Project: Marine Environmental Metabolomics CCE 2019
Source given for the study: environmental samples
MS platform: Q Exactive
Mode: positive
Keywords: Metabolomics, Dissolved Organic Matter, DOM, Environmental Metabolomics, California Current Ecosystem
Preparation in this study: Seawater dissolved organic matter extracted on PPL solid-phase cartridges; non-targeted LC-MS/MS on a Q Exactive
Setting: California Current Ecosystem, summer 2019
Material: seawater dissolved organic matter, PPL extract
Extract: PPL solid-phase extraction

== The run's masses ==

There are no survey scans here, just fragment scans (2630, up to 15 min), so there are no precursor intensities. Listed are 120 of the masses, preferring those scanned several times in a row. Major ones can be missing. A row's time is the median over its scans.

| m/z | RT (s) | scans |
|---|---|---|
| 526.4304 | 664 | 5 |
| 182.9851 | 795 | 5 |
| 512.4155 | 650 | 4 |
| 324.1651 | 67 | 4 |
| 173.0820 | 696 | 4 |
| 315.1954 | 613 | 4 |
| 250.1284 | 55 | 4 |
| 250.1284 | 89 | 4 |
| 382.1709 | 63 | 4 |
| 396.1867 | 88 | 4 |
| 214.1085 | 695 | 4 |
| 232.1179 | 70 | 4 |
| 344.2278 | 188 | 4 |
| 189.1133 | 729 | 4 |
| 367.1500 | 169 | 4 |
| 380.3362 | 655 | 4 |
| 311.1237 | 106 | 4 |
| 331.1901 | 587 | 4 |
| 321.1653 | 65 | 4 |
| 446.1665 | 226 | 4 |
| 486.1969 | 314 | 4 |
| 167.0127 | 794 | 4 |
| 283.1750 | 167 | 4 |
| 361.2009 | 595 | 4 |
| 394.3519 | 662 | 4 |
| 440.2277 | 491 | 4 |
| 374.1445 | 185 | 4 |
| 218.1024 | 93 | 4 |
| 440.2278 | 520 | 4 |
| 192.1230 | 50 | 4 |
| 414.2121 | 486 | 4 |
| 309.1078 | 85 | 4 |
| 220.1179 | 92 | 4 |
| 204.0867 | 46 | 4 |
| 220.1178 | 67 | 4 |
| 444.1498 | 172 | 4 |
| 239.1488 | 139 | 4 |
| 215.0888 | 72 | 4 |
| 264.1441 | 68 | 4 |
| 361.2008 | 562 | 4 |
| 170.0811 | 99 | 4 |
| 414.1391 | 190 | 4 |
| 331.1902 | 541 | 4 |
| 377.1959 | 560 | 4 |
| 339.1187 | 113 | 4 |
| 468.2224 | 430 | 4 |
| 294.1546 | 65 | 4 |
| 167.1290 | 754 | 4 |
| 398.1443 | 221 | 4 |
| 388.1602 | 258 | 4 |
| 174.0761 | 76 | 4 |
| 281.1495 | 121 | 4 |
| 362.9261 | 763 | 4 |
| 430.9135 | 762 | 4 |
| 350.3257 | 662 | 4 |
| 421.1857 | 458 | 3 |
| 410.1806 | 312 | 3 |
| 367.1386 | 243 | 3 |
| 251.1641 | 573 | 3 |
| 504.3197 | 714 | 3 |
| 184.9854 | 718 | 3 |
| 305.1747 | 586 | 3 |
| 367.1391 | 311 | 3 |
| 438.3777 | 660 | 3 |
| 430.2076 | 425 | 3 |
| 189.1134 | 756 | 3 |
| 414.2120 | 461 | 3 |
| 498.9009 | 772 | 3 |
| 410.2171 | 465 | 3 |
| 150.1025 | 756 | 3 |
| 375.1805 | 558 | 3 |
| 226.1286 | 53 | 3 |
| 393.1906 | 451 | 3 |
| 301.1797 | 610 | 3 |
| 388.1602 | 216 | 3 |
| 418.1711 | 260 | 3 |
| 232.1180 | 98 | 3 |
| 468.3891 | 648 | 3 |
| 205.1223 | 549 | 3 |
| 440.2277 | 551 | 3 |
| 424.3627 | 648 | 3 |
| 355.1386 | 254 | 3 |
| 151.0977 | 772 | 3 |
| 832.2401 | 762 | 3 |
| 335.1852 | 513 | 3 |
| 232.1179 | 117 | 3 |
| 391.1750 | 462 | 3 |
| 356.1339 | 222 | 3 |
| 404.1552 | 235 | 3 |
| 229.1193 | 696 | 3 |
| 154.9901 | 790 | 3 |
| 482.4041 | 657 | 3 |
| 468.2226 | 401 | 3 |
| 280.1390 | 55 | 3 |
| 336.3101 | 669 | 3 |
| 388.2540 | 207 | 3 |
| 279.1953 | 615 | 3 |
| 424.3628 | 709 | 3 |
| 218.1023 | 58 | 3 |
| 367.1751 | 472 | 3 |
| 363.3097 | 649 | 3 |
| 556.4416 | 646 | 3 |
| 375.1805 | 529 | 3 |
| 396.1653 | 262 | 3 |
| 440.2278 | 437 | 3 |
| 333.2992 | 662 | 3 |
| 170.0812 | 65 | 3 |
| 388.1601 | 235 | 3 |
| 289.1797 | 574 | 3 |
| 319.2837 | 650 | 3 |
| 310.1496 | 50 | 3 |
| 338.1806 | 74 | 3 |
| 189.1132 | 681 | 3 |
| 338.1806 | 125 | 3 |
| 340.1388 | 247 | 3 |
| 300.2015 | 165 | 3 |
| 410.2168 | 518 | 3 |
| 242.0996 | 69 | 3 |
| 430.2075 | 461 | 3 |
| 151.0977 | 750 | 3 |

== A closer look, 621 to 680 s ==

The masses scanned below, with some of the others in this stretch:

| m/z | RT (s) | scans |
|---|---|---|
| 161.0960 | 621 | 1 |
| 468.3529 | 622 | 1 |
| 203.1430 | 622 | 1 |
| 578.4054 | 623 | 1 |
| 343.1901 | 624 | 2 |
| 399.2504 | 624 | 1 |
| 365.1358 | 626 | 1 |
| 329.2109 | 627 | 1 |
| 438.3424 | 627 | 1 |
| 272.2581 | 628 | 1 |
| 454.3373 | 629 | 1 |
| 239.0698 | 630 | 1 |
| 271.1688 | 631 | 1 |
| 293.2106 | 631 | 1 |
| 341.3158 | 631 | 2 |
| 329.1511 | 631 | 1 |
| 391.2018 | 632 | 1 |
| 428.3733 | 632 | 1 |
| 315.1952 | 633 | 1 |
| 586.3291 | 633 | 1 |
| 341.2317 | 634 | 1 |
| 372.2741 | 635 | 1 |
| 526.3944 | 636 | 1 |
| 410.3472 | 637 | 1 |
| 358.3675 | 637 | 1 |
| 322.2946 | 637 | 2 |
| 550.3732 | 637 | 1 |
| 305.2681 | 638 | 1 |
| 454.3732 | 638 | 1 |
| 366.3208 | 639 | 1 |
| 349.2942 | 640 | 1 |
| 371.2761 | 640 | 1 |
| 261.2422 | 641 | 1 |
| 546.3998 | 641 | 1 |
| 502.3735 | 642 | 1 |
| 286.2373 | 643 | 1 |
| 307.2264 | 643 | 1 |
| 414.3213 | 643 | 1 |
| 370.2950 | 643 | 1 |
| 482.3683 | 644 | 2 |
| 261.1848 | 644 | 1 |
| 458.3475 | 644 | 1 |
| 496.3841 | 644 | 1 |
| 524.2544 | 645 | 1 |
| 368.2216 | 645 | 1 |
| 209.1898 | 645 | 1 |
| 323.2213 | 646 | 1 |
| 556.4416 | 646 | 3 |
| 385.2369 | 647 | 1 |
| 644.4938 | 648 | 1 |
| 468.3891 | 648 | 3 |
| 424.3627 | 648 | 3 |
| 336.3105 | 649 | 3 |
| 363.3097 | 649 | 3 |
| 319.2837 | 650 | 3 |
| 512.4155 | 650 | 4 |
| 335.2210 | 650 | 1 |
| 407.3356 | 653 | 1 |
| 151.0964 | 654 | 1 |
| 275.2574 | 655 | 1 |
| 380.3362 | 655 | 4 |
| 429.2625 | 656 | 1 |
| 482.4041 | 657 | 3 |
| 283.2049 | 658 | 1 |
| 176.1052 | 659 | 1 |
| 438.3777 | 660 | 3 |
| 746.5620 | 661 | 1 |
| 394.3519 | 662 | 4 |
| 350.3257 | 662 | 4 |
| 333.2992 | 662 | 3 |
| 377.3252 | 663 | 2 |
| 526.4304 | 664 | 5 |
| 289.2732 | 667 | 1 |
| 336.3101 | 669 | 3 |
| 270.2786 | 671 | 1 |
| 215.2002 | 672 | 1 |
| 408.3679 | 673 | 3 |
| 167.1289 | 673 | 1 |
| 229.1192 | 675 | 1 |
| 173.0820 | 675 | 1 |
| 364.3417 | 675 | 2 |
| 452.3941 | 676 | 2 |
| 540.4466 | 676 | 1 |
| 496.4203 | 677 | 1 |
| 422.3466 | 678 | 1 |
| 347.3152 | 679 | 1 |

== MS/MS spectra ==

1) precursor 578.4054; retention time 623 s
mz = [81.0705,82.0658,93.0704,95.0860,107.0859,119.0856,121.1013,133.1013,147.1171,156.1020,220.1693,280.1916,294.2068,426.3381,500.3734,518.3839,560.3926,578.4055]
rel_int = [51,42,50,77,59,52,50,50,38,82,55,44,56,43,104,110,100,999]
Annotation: Best ion formula, uncertain: C33H56NO7+. Estimated probability 0.89.
Peak formulas, by exact mass: 578.4055 = C33H56NO7+ precursor | 518.3839 = C31H52NO5+ (loss of C2H4O2) | 500.3734 = C31H50NO4+ (loss of C2H6O3) | 426.3381 = C28H44NO2+ (loss of C5H12O5) | 294.2068 = C17H28NO3+ | 280.1916 = C16H26NO3+ | 220.1693 = C14H22NO+ | 156.1020 = C8H14NO2+ | 147.1171 = C11H15+ | 133.1013 = C10H13+ | 121.1013 = C9H13+ | 119.0856 = C9H11+ | 107.0859 = C8H11+ | 95.0860 = C7H11+ | 93.0704 = C7H9+ | 82.0658 = C5H8N+ | 81.0705 = C6H9+

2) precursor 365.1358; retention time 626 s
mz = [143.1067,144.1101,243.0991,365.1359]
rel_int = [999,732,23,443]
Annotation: Likely formula C20H22O5 ([M+Na]+, ion C20H22NaO5+). This scan alone may not settle the call. Estimated probability 0.84.
Peak formulas, by exact mass: 365.1359 = C20H22NaO5+ precursor | 143.1067 = C8H15O2+

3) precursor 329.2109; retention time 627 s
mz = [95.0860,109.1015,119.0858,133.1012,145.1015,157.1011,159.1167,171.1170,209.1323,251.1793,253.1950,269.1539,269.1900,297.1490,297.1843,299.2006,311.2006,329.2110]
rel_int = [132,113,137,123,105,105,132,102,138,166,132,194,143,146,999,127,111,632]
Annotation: The ion is C21H29O3+. Estimated probability 1.00.
Peak formulas, by exact mass: 329.2110 = C21H29O3+ precursor | 311.2006 = C21H27O2+ (loss of H2O) | 299.2006 = C20H27O2+ (loss of CH2O) | 269.1900 = C19H25O+ (loss of C2H4O2) | 269.1539 = C18H21O2+ (loss of C3H8O) | 253.1950 = C19H25+ (loss of C2H4O3) | 251.1793 = C19H23+ (loss of C2H6O3) | 209.1323 = C16H17+ (loss of C5H12O3) | 171.1170 = C13H15+ (loss of C8H14O3) | 159.1167 = C12H15+ (loss of C9H14O3) | 157.1011 = C12H13+ (loss of C9H16O3) | 145.1015 = C11H13+ (loss of C10H16O3) | 133.1012 = C10H13+ (loss of C11H16O3) | 119.0858 = C9H11+ | 109.1015 = C8H13+ | 95.0860 = C7H11+

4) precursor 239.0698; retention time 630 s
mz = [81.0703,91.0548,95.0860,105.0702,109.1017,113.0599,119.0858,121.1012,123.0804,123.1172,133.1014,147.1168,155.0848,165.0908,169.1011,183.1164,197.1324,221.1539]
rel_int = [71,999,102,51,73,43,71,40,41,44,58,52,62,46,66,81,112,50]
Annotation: [M+H-H2O]+ of C15H12O4; a weak lead is Monobenzyl phthalate, O=C(O)c1ccccc1C(=O)OCc1ccccc1 or something close to it. Estimated probability 0.54.
Peak formulas, by exact mass: 155.0848 = C12H11+ (loss of C3O3) | 91.0548 = C7H7+ (loss of C8H4O3)

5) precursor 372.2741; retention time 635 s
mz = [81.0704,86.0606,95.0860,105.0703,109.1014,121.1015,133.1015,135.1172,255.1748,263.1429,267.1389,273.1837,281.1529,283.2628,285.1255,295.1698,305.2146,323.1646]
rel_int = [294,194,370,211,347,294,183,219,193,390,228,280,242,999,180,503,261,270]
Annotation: Best ion formula, uncertain: C20H38NO5+. Estimated probability 0.87.
Peak formulas, by exact mass: 283.2628 = C18H35O2+ (loss of C2H3NO3) | 255.1748 = C18H23O+ | 135.1172 = C10H15+ | 133.1015 = C10H13+ | 121.1015 = C9H13+ | 109.1014 = C8H13+ | 105.0703 = C8H9+ | 95.0860 = C7H11+ | 86.0606 = C4H8NO+ | 81.0704 = C6H9+

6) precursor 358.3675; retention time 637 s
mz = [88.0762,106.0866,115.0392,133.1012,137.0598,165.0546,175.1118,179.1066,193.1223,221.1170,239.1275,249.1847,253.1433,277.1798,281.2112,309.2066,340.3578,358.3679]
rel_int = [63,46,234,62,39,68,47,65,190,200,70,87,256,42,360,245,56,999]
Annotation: Likely formula C22H44O2 ([M+NH4]+, ion C22H48NO2+). Much of the strong signal is not assigned to this ion.

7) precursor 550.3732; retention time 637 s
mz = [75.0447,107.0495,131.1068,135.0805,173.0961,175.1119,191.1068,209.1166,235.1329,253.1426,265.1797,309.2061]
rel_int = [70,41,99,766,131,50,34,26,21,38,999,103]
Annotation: [M+NH4]+ of C31H48O7; best candidate, uncertain: CCCCOCCOCC(O)COc1ccc(C(C)(C)c2ccc(OCC(O)COCCCC)cc2)cc1. Estimated probability 0.65. Likely class: Benzene and substituted derivatives.
Peak formulas, by exact mass: 309.2061 = C18H29O4+ | 265.1797 = C16H25O3+ | 175.1119 = C12H15O+ | 135.0805 = C9H11O+ | 131.1068 = C7H15O2+ | 107.0495 = C7H7O+ | 75.0447 = C3H7O2+
Possible structures for C31H48O7 [M+NH4]+ (probability): 0.65 CCCCOCCOCC(O)COc1ccc(C(C)(C)c2ccc(OCC(O)COCCCC)cc2)cc1 | 0.03 CC(C)COCCOCC(O)COc1ccc(C(C)(C)c2ccc(OCC(O)COCC(C)C)cc2)cc1 (in silico) | 0.32 not listed

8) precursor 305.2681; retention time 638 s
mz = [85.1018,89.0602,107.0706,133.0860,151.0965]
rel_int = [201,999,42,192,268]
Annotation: [M+H]+ of C17H36O4; a weak lead is 2-[2-(2-undecoxyethoxy)ethoxy]ethanol, CCCCCCCCCCCOCCOCCOCCO or something close to it. Estimated probability 0.69. Likely class: Organooxygen compounds.
Peak formulas, by exact mass: 151.0965 = C6H15O4+ (loss of C11H22) | 107.0706 = C4H11O3+ (loss of C13H26O) | 85.1018 = C6H13+

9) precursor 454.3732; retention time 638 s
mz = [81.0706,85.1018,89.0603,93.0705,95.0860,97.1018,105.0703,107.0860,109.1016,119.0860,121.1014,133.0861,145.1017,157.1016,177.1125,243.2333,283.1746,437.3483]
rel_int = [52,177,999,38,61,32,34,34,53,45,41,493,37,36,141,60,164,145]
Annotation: [M+NH4]+ of C23H48O7; a weak lead is CCCCCCCCCCCOCCOCCOCCOCCOCCOCCO or something close to it. Estimated probability 0.63. Likely class: Organooxygen compounds.
Peak formulas, by exact mass: 437.3483 = C23H49O7+ (loss of NH3) | 283.1746 = C12H27O7+ (loss of C11H25N) | 243.2333 = C15H31O2+ | 177.1125 = C8H17O4+ | 133.0861 = C6H13O3+ | 121.1014 = C9H13+ | 119.0860 = C9H11+ | 109.1016 = C8H13+ | 95.0860 = C7H11+ | 89.0603 = C4H9O2+ | 85.1018 = C6H13+ | 81.0706 = C6H9+

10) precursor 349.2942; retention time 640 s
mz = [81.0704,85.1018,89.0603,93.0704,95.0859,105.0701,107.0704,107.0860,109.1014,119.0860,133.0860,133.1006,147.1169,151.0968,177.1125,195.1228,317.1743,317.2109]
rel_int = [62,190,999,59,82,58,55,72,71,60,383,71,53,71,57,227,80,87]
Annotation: [M+H]+ of C19H40O5; a weak lead is 2-[2-[2-(2-undecoxyethoxy)ethoxy]ethoxy]ethanol, CCCCCCCCCCCOCCOCCOCCOCCO or something close to it. Estimated probability 0.52. Likely class: Organooxygen compounds.
Peak formulas, by exact mass: 195.1228 = C8H19O5+ (loss of C11H22) | 151.0968 = C6H15O4+ (loss of C13H26O) | 147.1169 = C11H15+ | 133.1006 = C10H13+ | 119.0860 = C9H11+ | 109.1014 = C8H13+ | 107.0860 = C8H11+ | 107.0704 = C4H11O3+ | 105.0701 = C8H9+ | 95.0859 = C7H11+ | 93.0704 = C7H9+ | 85.1018 = C6H13+ | 81.0704 = C6H9+

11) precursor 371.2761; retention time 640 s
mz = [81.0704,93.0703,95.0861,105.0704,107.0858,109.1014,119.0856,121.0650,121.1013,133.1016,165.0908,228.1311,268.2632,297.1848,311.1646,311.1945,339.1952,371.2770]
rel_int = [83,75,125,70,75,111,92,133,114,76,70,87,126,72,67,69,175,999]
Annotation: Comes out with scan 10, and together they fit one molecule, C19H40O5, as [M+H]+ there and [M+Na]+ here. So this ion is probably C19H40NaO5+.

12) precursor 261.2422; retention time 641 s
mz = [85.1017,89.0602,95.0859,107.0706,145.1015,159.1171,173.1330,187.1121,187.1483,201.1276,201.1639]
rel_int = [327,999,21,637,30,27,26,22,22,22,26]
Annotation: [M+H]+ of C15H32O3; probably 2-(2-undecoxyethoxy)ethanol, CCCCCCCCCCCOCCOCCO or a near isomer. Estimated probability 0.71. Likely class: Organooxygen compounds.
Peak formulas, by exact mass: 107.0706 = C4H11O3+ (loss of C11H22) | 85.1017 = C6H13+ (loss of C9H20O3)

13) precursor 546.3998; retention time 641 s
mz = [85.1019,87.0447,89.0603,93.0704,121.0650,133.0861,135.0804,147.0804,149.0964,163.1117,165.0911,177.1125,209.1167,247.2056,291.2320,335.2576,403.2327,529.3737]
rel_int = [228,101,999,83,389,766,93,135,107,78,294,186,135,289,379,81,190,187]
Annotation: [M+NH4]+ of C29H52O8; a weak lead is CCCCCCCCCc1ccc(OCCOCCOCCOCCOCCOCCOCCO)cc1 or something close to it. Estimated probability 0.52. Likely class: Benzene and substituted derivatives.
Peak formulas, by exact mass: 529.3737 = C29H53O8+ (loss of NH3) | 403.2327 = C20H35O8+ (loss of C9H21N) | 291.2320 = C19H31O2+ | 247.2056 = C17H27O+ | 209.1167 = C12H17O3+ | 165.0911 = C10H13O2+ | 163.1117 = C11H15O+ | 149.0964 = C10H13O+ | 147.0804 = C10H11O+ | 135.0804 = C9H11O+ | 121.0650 = C8H9O+ | 93.0704 = C7H9+ | 87.0447 = C4H7O2+ | 85.1019 = C6H13+
Possible structures for C29H52O8 [M+NH4]+ (probability): 0.22 CCCCCCCCCc1ccc(OCCOCCOCCOCCOCCOCCOCCO)cc1 | 0.18 CCCCCCC(C)(C)c1ccc(OCCOCCOCCOCCOCCOCCOCCO)cc1 | 0.60 not listed

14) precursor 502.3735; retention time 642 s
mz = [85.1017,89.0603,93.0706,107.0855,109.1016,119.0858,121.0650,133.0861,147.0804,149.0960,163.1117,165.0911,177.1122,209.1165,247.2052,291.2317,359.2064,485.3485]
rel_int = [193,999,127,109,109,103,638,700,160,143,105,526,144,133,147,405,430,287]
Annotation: Likely formula C27H48O7 ([M+NH4]+, ion C27H52NO7+). Estimated probability 0.97. Likely class: Benzene and substituted derivatives.
Peak formulas, by exact mass: 485.3485 = C27H49O7+ (loss of NH3) | 359.2064 = C18H31O7+ (loss of C9H21N) | 247.2052 = C17H27O+ | 165.0911 = C10H13O2+ | 163.1117 = C11H15O+ | 149.0960 = C10H13O+ | 147.0804 = C10H11O+ | 121.0650 = C8H9O+ | 119.0858 = C9H11+ | 109.1016 = C8H13+ | 107.0855 = C8H11+ | 93.0706 = C7H9+ | 85.1017 = C6H13+
Possible structures for C27H48O7 [M+NH4]+ (probability): 0.21 CCCCCCC(C)(C)c1ccc(OCCOCCOCCOCCOCCOCCO)cc1 | 0.14 CCCCCCCCCc1ccc(OCCOCCOCCOCCOCCOCCO)cc1 | 0.65 not listed

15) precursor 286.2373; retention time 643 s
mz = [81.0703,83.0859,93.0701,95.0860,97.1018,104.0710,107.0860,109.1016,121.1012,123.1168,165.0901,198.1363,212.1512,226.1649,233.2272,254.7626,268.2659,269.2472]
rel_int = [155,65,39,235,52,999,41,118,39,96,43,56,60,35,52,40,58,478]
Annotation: Likely formula C16H31NO3 ([M+H]+, ion C16H32NO3+). Estimated probability 0.88.
Peak formulas, by exact mass: 123.1168 = C9H15+ (loss of C7H17NO3) | 109.1016 = C8H13+ (loss of C8H19NO3) | 107.0860 = C8H11+ | 104.0710 = C4H10NO2+ (loss of C12H22O) | 97.1018 = C7H13+ (loss of C9H19NO3) | 95.0860 = C7H11+ (loss of C9H21NO3) | 83.0859 = C6H11+ | 81.0703 = C6H9+

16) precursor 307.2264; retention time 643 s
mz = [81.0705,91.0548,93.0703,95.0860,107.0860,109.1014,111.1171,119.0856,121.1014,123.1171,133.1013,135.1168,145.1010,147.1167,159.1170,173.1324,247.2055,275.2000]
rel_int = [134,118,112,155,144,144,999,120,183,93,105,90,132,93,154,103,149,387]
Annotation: Best ion formula, uncertain: C19H31O3+. This scan alone may not settle the call. Estimated probability 0.88.
Peak formulas, by exact mass: 275.2000 = C18H27O2+ (loss of CH4O) | 247.2055 = C17H27O+ (loss of C2H4O2) | 173.1324 = C13H17+ (loss of C6H14O3) | 159.1170 = C12H15+ (loss of C7H16O3) | 147.1167 = C11H15+ (loss of C8H16O3) | 145.1010 = C11H13+ (loss of C8H18O3) | 135.1168 = C10H15+ (loss of C9H16O3) | 133.1013 = C10H13+ (loss of C9H18O3) | 123.1171 = C9H15+ (loss of C10H16O3) | 121.1014 = C9H13+ (loss of C10H18O3) | 119.0856 = C9H11+ (loss of C10H20O3) | 111.1171 = C8H15+ (loss of C11H16O3) | 109.1014 = C8H13+ (loss of C11H18O3) | 107.0860 = C8H11+ | 95.0860 = C7H11+ | 93.0703 = C7H9+ | 91.0548 = C7H7+ | 81.0705 = C6H9+

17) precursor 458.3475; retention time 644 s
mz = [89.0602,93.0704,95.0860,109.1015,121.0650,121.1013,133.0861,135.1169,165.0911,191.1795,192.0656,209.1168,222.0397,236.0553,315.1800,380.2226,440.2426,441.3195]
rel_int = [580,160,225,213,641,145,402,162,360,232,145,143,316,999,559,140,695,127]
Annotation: The ion is C25H48NO6+. Estimated probability 0.98.
Peak formulas, by exact mass: 315.1800 = C16H27O6+ (loss of C9H21N) | 209.1168 = C12H17O3+ | 192.0656 = C10H10NO3+ | 191.1795 = C14H23+ | 165.0911 = C10H13O2+ | 135.1169 = C10H15+ | 121.1013 = C9H13+ | 121.0650 = C8H9O+ | 109.1015 = C8H13+ | 95.0860 = C7H11+ | 93.0704 = C7H9+

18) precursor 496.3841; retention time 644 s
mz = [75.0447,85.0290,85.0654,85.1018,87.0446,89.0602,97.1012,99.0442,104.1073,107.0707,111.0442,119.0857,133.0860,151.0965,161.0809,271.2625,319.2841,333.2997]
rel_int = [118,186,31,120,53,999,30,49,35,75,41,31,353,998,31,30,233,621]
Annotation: Best ion formula, uncertain: C25H54NO8+. Estimated probability 0.67.
Peak formulas, by exact mass: 333.2997 = C19H41O4+ (loss of C6H13NO4) | 319.2841 = C18H39O4+ (loss of C7H15NO4) | 151.0965 = C6H15O4+ | 133.0860 = C6H13O3+ | 111.0442 = C6H7O2+ | 107.0707 = C4H11O3+ | 99.0442 = C5H7O2+ | 89.0602 = C4H9O2+ | 87.0446 = C4H7O2+ | 85.1018 = C6H13+ | 85.0290 = C4H5O2+ | 75.0447 = C3H7O2+

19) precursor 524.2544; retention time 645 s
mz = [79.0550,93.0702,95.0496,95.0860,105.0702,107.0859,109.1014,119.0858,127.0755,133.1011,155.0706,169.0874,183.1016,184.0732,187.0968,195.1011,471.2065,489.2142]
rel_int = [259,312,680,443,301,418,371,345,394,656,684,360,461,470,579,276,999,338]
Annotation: Tentative formulas, best first: C32H34N3O4+, score 0.40. Fragments with one fitting formula: 155.0706 C8H11O3+, 133.1011 C10H13+, 127.0755 C7H11O2+, 119.0858 C9H11+, 109.1014 C8H13+, 107.0859 C8H11+, 105.0702 C8H9+, 95.0860 C7H11+, 95.0496 C6H7O+, 93.0702 C7H9+.

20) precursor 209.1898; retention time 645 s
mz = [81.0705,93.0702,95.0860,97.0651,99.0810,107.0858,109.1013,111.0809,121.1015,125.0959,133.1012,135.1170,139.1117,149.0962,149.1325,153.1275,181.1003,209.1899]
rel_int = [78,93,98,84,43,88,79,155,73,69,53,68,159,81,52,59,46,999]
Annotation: Likely formula C14H24O ([M+H]+, ion C14H25O+). Estimated probability 0.78.
Peak formulas, by exact mass: 209.1899 = C14H25O+ precursor | 153.1275 = C10H17O+ (loss of C4H8) | 149.1325 = C11H17+ (loss of C3H8O) | 139.1117 = C9H15O+ (loss of C5H10) | 135.1170 = C10H15+ (loss of C4H10O) | 125.0959 = C8H13O+ (loss of C6H12) | 121.1015 = C9H13+ (loss of C5H12O) | 111.0809 = C7H11O+ (loss of C7H14) | 109.1013 = C8H13+ (loss of C6H12O) | 107.0858 = C8H11+ (loss of C6H14O) | 99.0810 = C6H11O+ (loss of C8H14) | 97.0651 = C6H9O+ (loss of C8H16) | 95.0860 = C7H11+ (loss of C7H14O) | 93.0702 = C7H9+ (loss of C7H16O) | 81.0705 = C6H9+ (loss of C8H16O)

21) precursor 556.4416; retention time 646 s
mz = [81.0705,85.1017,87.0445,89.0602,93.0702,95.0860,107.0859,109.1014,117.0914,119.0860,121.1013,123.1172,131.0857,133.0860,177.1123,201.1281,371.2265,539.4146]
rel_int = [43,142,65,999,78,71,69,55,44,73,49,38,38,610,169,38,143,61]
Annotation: [M+NH4]+ of C28H58O9; a weak lead is Octaethylene glycol monododecyl ether, CCCCCCCCCCCCOCCOCCOCCOCCOCCOCCOCCOCCO or something close to it. Estimated probability 0.68. Likely class: Organooxygen compounds.
Peak formulas, by exact mass: 539.4146 = C28H59O9+ (loss of NH3) | 177.1123 = C8H17O4+ | 133.0860 = C6H13O3+ | 121.1013 = C9H13+ | 119.0860 = C9H11+ | 117.0914 = C6H13O2+ | 109.1014 = C8H13+ | 107.0859 = C8H11+ | 95.0860 = C7H11+ | 93.0702 = C7H9+ | 89.0602 = C4H9O2+ | 87.0445 = C4H7O2+ | 85.1017 = C6H13+ | 81.0705 = C6H9+

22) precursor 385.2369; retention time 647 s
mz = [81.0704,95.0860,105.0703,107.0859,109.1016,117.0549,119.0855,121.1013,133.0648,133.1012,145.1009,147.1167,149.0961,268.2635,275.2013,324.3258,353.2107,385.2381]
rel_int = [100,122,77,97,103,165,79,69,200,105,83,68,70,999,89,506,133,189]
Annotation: Best ion formula, uncertain: C24H33O4+.

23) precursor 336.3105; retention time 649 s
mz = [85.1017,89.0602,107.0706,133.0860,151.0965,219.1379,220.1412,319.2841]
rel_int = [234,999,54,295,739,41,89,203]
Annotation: [M+NH4]+ of C18H38O4; probably Triethylene Glycol Monododecyl Ether, CCCCCCCCCCCCOCCOCCOCCO or a near isomer. Estimated probability 0.72. Likely class: Organooxygen compounds.
Peak formulas, by exact mass: 319.2841 = C18H39O4+ (loss of NH3) | 151.0965 = C6H15O4+ (loss of C12H27N) | 107.0706 = C4H11O3+ | 85.1017 = C6H13+

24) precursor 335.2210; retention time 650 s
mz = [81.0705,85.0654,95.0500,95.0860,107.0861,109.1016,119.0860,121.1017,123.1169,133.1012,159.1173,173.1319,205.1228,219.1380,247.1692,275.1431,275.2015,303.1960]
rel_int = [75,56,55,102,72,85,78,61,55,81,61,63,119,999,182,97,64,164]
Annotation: Likely formula C20H30O4 ([M+H]+, ion C20H31O4+). Estimated probability 0.83.
Peak formulas, by exact mass: 303.1960 = C19H27O3+ (loss of CH4O) | 275.2015 = C18H27O2+ (loss of C2H4O2) | 247.1692 = C16H23O2+ (loss of C4H8O2) | 219.1380 = C14H19O2+ (loss of C6H12O2) | 205.1228 = C13H17O2+ (loss of C7H14O2) | 173.1319 = C13H17+ (loss of C7H14O4) | 159.1173 = C12H15+ (loss of C8H16O4) | 133.1012 = C10H13+ | 123.1169 = C9H15+ | 121.1017 = C9H13+ | 119.0860 = C9H11+ | 109.1016 = C8H13+ | 107.0861 = C8H11+ | 95.0860 = C7H11+ | 95.0500 = C6H7O+ | 85.0654 = C5H9O+ | 81.0705 = C6H9+

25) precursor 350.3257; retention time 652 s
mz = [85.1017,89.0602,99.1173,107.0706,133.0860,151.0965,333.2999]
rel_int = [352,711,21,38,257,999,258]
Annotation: [M+NH4]+ of C19H40O4; a weak lead is 2-[2-(2-tridecoxyethoxy)ethoxy]ethanol, CCCCCCCCCCCCCOCCOCCOCCO or something close to it. Estimated probability 0.57. Likely class: Organooxygen compounds.
Peak formulas, by exact mass: 333.2999 = C19H41O4+ (loss of NH3) | 151.0965 = C6H15O4+ (loss of C13H29N) | 85.1017 = C6H13+

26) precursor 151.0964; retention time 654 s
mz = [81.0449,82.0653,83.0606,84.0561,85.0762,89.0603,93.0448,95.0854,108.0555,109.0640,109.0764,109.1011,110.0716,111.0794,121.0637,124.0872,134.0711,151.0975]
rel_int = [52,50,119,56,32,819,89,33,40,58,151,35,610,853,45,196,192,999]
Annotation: The ion is C6H15O4+. Possibly formed in the source.

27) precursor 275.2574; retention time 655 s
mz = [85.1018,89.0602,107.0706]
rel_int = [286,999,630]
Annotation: [M+H]+ of C16H34O3; probably 2-(2-dodecoxyethoxy)ethanol, CCCCCCCCCCCCOCCOCCO or a near isomer. Estimated probability 0.76. Likely class: Organooxygen compounds.
Peak formulas, by exact mass: 107.0706 = C4H11O3+ (loss of C12H24) | 85.1018 = C6H13+ (loss of C10H22O3)

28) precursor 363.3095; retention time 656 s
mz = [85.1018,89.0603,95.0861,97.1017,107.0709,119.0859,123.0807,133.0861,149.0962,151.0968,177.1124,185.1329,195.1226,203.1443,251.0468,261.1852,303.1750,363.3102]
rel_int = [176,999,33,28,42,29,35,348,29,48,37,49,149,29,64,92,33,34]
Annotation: [M+H]+ of C20H42O5; a weak lead is 3,6,9,12-Tetraoxatetracosan-1-ol, CCCCCCCCCCCCOCCOCCOCCOCCO or something close to it. Estimated probability 0.56. Likely class: Organooxygen compounds.
Peak formulas, by exact mass: 363.3102 = C20H43O5+ precursor | 195.1226 = C8H19O5+ (loss of C12H24) | 151.0968 = C6H15O4+ | 107.0709 = C4H11O3+ | 85.1018 = C6H13+
Possible structures for C20H42O5 [M+H]+ (probability): 0.29 3,6,9,12-Tetraoxatetracosan-1-ol, CCCCCCCCCCCCOCCOCCOCCOCCO | 0.03 2-[2-[2-[2-(3-methylundecoxy)ethoxy]ethoxy]ethoxy]ethanol, CCCCCCCCC(C)CCOCCOCCOCCOCCO | 0.68 not listed

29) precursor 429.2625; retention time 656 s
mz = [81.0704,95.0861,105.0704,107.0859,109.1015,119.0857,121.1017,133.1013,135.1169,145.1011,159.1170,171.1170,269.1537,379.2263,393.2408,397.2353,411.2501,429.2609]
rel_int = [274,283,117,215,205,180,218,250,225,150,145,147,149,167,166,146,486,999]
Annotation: The ion is C26H37O5+. Estimated probability 0.91.
Peak formulas, by exact mass: 429.2609 = C26H37O5+ precursor | 379.2263 = C25H31O3+ | 269.1537 = C18H21O2+ (loss of C8H16O3) | 171.1170 = C13H15+ | 159.1170 = C12H15+ | 145.1011 = C11H13+ | 135.1169 = C10H15+ | 133.1013 = C10H13+ | 121.1017 = C9H13+ | 119.0857 = C9H11+ | 109.1015 = C8H13+ | 107.0859 = C8H11+ | 105.0704 = C8H9+ | 95.0861 = C7H11+ | 81.0704 = C6H9+

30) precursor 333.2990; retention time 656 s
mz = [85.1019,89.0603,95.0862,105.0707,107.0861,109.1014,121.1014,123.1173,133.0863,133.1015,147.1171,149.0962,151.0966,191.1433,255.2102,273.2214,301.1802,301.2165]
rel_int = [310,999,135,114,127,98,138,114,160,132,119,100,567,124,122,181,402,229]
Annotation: Appears at about the same time as scan 25, and the two masses fit one molecule, C19H40O4, as [M+NH4]+ there and [M+H]+ here. So this ion is probably C19H41O4+.
Peak formulas, by exact mass: 151.0966 = C6H15O4+ (loss of C13H26) | 147.1171 = C11H15+ | 133.1015 = C10H13+ | 123.1173 = C9H15+ | 121.1014 = C9H13+ | 109.1014 = C8H13+ | 107.0861 = C8H11+ | 105.0707 = C8H9+ | 95.0862 = C7H11+ | 85.1019 = C6H13+
Possible structures for C19H40O4 [M+H]+ (probability): 0.38 2-[2-(2-tridecoxyethoxy)ethoxy]ethanol, CCCCCCCCCCCCCOCCOCCOCCO | 0.62 not listed

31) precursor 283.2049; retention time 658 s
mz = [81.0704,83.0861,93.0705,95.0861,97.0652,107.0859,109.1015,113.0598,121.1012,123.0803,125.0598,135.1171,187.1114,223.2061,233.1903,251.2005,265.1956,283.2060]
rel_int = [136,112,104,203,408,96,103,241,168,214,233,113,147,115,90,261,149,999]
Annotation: Best ion formula, uncertain: C20H27O+. Estimated probability 0.89.
Peak formulas, by exact mass: 283.2060 = C20H27O+ precursor | 265.1956 = C20H25+ (loss of H2O) | 233.1903 = C16H25O+ (loss of C4H2) | 187.1114 = C13H15O+ (loss of C7H12) | 135.1171 = C10H15+ (loss of C10H12O) | 123.0803 = C8H11O+ (loss of C12H16) | 121.1012 = C9H13+ (loss of C11H14O) | 109.1015 = C8H13+ (loss of C12H14O) | 107.0859 = C8H11+ (loss of C12H16O) | 97.0652 = C6H9O+ (loss of C14H18) | 95.0861 = C7H11+ (loss of C13H16O) | 93.0705 = C7H9+ (loss of C13H18O) | 83.0861 = C6H11+ | 81.0704 = C6H9+

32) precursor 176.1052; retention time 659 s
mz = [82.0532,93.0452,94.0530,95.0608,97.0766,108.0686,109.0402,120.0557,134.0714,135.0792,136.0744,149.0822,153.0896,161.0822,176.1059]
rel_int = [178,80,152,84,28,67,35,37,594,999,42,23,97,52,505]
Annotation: Fragments with one fitting formula: 161.0822 C8H9N4+, 134.0714 C7H8N3+.

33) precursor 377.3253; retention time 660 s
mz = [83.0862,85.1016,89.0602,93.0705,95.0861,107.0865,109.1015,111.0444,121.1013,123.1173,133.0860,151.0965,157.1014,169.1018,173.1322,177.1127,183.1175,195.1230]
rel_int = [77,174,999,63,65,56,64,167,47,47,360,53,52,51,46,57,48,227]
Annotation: [M+H]+ of C21H44O5; a weak lead is 2-[2-[2-(2-tridecoxyethoxy)ethoxy]ethoxy]ethanol, CCCCCCCCCCCCCOCCOCCOCCOCCO or something close to it. Estimated probability 0.59. Likely class: Organooxygen compounds.
Peak formulas, by exact mass: 195.1230 = C8H19O5+ (loss of C13H26) | 173.1322 = C13H17+ | 151.0965 = C6H15O4+ | 123.1173 = C9H15+ | 121.1013 = C9H13+ | 111.0444 = C6H7O2+ | 109.1015 = C8H13+ | 107.0865 = C8H11+ | 95.0861 = C7H11+ | 93.0705 = C7H9+ | 85.1016 = C6H13+ | 83.0862 = C6H11+

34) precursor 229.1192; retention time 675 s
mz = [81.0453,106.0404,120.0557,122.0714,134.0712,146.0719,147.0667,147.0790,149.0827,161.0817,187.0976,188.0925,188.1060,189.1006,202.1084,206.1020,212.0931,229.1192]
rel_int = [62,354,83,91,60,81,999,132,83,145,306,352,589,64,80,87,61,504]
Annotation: Best ion formula, uncertain: C11H13N6+. Estimated probability 0.57.
Peak formulas, by exact mass: 229.1192 = C11H13N6+ precursor | 212.0931 = C11H10N5+ (loss of NH3) | 202.1084 = C10H12N5+ (loss of HCN) | 188.1060 = C10H12N4+• | 188.0925 = C9H10N5+ (loss of C2H3N) | 187.0976 = C10H11N4+ (loss of CH2N2) | 161.0817 = C8H9N4+ (loss of C3H4N2) | 149.0827 = C7H9N4+ (loss of C4H4N2) | 147.0790 = C8H9N3+• | 147.0667 = C7H7N4+ (loss of C4H6N2) | 146.0719 = C8H8N3+ (loss of C3H5N3) | 134.0712 = C7H8N3+ (loss of C4H5N3) | 122.0714 = C6H8N3+ (loss of C5H5N3) | 120.0557 = C6H6N3+ (loss of C5H7N3) | 106.0404 = C5H4N3+ (loss of C6H9N3) | 81.0453 = C4H5N2+ (loss of C7H8N4)

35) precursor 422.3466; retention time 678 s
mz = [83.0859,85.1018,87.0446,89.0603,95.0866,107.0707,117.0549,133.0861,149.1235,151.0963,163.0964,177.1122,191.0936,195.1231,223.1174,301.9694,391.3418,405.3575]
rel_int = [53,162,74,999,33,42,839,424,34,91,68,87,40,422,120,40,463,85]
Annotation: Likely formula C22H44O6 ([M+NH4]+, ion C22H48NO6+). Estimated probability 0.73.
Peak formulas, by exact mass: 223.1174 = C9H19O6+ (loss of C13H29N) | 195.1231 = C8H19O5+ | 163.0964 = C7H15O4+ | 151.0963 = C6H15O4+ | 117.0549 = C5H9O3+ | 107.0707 = C4H11O3+ | 87.0446 = C4H7O2+ | 85.1018 = C6H13+ | 83.0859 = C6H11+
Possible structures for C22H44O6 [M+NH4]+ (probability): 0.23 methyl 2-[2-[2-(2-tridecoxyethoxy)ethoxy]ethoxy]acetate, CCCCCCCCCCCCCOCCOCCOCCOCC(=O)OC | 0.07 3-[2-[2-(2-tridecoxyethoxy)ethoxy]ethoxy]propanoic acid, CCCCCCCCCCCCCOCCOCCOCCOCCC(=O)O | 0.70 not listed

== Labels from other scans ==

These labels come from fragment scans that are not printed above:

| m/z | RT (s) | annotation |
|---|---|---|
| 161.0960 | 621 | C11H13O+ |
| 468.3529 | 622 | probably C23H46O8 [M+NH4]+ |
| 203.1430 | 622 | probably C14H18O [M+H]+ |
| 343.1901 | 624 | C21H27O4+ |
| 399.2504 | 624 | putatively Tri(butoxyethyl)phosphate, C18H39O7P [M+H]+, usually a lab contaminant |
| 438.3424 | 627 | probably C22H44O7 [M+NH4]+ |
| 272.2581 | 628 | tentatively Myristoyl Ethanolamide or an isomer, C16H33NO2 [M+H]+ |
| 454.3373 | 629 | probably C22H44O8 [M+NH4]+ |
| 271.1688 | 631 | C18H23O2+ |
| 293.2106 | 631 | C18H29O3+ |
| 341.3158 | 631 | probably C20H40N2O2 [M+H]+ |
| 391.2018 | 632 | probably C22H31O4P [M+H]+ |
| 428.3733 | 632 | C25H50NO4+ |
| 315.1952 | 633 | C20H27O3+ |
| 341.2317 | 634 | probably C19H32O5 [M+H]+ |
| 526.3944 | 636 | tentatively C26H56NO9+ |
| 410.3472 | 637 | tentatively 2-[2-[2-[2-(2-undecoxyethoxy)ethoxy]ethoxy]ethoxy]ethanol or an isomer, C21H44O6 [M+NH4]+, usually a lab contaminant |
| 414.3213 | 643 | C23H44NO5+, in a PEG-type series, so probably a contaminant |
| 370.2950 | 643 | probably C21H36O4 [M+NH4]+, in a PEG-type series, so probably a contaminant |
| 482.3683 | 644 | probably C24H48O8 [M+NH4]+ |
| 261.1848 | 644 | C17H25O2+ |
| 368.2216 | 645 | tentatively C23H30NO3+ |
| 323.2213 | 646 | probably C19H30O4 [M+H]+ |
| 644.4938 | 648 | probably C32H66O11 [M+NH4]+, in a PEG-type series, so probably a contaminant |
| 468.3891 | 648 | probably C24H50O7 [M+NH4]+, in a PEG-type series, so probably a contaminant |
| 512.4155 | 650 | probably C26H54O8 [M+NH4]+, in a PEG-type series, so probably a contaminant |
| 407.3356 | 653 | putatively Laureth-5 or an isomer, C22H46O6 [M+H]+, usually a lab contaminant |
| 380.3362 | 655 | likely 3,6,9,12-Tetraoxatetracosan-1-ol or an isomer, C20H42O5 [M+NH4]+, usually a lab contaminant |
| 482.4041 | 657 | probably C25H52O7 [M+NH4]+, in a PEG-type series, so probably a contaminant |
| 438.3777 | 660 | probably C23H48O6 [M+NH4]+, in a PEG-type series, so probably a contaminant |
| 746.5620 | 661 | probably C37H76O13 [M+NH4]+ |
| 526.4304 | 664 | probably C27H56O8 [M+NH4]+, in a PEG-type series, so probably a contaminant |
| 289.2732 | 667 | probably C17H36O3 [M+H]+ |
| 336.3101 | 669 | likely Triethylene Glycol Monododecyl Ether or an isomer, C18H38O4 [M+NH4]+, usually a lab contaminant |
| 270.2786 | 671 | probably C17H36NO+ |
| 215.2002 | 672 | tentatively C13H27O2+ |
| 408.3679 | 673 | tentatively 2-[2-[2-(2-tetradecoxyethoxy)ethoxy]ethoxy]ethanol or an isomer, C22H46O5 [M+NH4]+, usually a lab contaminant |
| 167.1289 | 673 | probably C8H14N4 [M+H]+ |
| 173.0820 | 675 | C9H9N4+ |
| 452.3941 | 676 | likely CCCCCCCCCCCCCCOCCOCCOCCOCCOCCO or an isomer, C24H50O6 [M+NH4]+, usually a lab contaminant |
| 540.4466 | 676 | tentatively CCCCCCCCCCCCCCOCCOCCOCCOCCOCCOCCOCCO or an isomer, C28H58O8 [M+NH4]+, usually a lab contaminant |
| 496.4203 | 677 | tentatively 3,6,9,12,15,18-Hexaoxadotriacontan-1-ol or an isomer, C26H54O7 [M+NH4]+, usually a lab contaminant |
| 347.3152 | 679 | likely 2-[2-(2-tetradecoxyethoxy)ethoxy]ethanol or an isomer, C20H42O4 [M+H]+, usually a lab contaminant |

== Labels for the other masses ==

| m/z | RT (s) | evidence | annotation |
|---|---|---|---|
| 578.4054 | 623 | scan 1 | tentatively C33H56NO7+ |
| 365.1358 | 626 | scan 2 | probably C20H22O5 [M+Na]+ |
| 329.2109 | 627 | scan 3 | C21H29O3+ |
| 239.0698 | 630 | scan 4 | tentatively Monobenzyl phthalate or an isomer, C15H12O4 [M+H-H2O]+, usually a lab contaminant |
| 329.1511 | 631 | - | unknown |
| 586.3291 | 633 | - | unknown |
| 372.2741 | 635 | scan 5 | tentatively C20H38NO5+ |
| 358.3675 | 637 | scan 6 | probably C22H44O2 [M+NH4]+ (the spectrum may be mixed) |
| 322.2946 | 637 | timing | probably [M+NH4]+ of the molecule that gives 305.2681 (tentatively 2-[2-(2-undecoxyethoxy)ethoxy]ethanol or an isomer), usually a lab contaminant |
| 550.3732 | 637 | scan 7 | tentatively CCCCOCCOCC(O)COc1ccc(C(C)(C)c2ccc(OCC(O)COCCCC)cc2)cc1, C31H48O7 [M+NH4]+, usually a lab contaminant |
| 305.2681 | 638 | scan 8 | tentatively 2-[2-(2-undecoxyethoxy)ethoxy]ethanol or an isomer, C17H36O4 [M+H]+, usually a lab contaminant |
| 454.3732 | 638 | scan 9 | tentatively CCCCCCCCCCCOCCOCCOCCOCCOCCOCCO or an isomer, C23H48O7 [M+NH4]+, usually a lab contaminant |
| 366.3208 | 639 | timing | probably [M+NH4]+ of the molecule that gives 349.2942 (C19H40O5), usually a lab contaminant |
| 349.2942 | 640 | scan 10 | tentatively 2-[2-[2-(2-undecoxyethoxy)ethoxy]ethoxy]ethanol or an isomer, C19H40O5 [M+H]+, usually a lab contaminant |
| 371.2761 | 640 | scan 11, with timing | probably [M+Na]+ of the molecule that gives 349.2942 (C19H40O5), usually a lab contaminant |
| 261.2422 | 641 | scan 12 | likely 2-(2-undecoxyethoxy)ethanol or an isomer, C15H32O3 [M+H]+, usually a lab contaminant |
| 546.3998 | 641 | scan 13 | tentatively CCCCCCCCCc1ccc(OCCOCCOCCOCCOCCOCCOCCO)cc1 or an isomer, C29H52O8 [M+NH4]+, usually a lab contaminant |
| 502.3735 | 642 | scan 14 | probably C27H48O7 [M+NH4]+, in a PEG-type series, so probably a contaminant |
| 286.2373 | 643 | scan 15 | probably C16H31NO3 [M+H]+ |
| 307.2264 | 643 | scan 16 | tentatively C19H31O3+ |
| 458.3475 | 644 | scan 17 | C25H48NO6+, in a PEG-type series, so probably a contaminant |
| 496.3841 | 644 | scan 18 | tentatively C25H54NO8+ |
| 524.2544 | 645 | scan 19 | unknown |
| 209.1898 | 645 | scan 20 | probably C14H24O [M+H]+ |
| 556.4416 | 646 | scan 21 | tentatively Octaethylene glycol monododecyl ether or an isomer, C28H58O9 [M+NH4]+, usually a lab contaminant |
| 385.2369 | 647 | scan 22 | tentatively C24H33O4+ |
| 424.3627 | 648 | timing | probably [M+NH4]+ of the molecule that gives 407.3356 (putatively Laureth-5 or an isomer), usually a lab contaminant |
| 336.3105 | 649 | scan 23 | likely Triethylene Glycol Monododecyl Ether or an isomer, C18H38O4 [M+NH4]+, usually a lab contaminant |
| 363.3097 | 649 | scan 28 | tentatively 3,6,9,12-Tetraoxatetracosan-1-ol or an isomer, C20H42O5 [M+H]+, usually a lab contaminant |
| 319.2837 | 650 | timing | probably [M+H]+ of the molecule that gives 336.3105 (likely Triethylene Glycol Monododecyl Ether or an isomer), usually a lab contaminant |
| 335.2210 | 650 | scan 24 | probably C20H30O4 [M+H]+ |
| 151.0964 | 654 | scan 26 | probably C6H15O4+ |
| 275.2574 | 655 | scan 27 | likely 2-(2-dodecoxyethoxy)ethanol or an isomer, C16H34O3 [M+H]+, usually a lab contaminant |
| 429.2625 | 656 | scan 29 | C26H37O5+ |
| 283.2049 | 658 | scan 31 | tentatively C20H27O+ |
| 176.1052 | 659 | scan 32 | unknown |
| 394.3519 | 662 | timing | probably [M+NH4]+ of the molecule that gives 377.3252 (C21H44O5), usually a lab contaminant |
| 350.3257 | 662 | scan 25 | tentatively 2-[2-(2-tridecoxyethoxy)ethoxy]ethanol or an isomer, C19H40O4 [M+NH4]+, usually a lab contaminant |
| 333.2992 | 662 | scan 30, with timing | probably [M+H]+ of the molecule that gives 350.3257 (tentatively 2-[2-(2-tridecoxyethoxy)ethoxy]ethanol or an isomer), usually a lab contaminant |
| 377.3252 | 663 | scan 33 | tentatively 2-[2-[2-(2-tridecoxyethoxy)ethoxy]ethoxy]ethanol or an isomer, C21H44O5 [M+H]+, usually a lab contaminant |
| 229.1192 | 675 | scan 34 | tentatively C11H13N6+ |
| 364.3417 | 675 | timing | probably [M+NH4]+ of the molecule that gives 347.3152 (likely 2-[2-(2-tetradecoxyethoxy)ethoxy]ethanol or an isomer), usually a lab contaminant |
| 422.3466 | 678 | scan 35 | probably C22H44O6 [M+NH4]+ |

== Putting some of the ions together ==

- At 638 s, 2 masses probably come from one molecule, tentatively 2-[2-(2-undecoxyethoxy)ethoxy]ethanol or an isomer (C17H36O4), usually a lab contaminant: 305.2681 [M+H]+ and 322.2946 [M+NH4]+.
- At 640 s, 3 masses probably come from one molecule, tentatively 2-[2-[2-(2-undecoxyethoxy)ethoxy]ethoxy]ethanol or an isomer (C19H40O5), usually a lab contaminant: 349.2942 [M+H]+, 371.2761 [M+Na]+ and 366.3208 [M+NH4]+.
- At 649 s, 2 masses probably come from one molecule, likely Triethylene Glycol Monododecyl Ether or an isomer (C18H38O4), usually a lab contaminant: 336.3105 [M+NH4]+ and 319.2837 [M+H]+.
- At 653 s, 2 masses probably come from one molecule, putatively Laureth-5 or an isomer (C22H46O6), usually a lab contaminant: 407.3356 [M+H]+ and 424.3627 [M+NH4]+.
- At 662 s, 2 masses probably come from one molecule, tentatively 2-[2-(2-tridecoxyethoxy)ethoxy]ethanol or an isomer (C19H40O4), usually a lab contaminant: 350.3257 [M+NH4]+ and 333.2992 [M+H]+.
- At 663 s, 2 masses probably come from one molecule, tentatively 2-[2-[2-(2-tridecoxyethoxy)ethoxy]ethoxy]ethanol or an isomer (C21H44O5), usually a lab contaminant: 377.3252 [M+H]+ and 394.3519 [M+NH4]+.
- At 679 s, 2 masses probably come from one molecule, likely 2-[2-(2-tetradecoxyethoxy)ethoxy]ethanol or an isomer (C20H42O4), usually a lab contaminant: 347.3152 [M+H]+ and 364.3417 [M+NH4]+.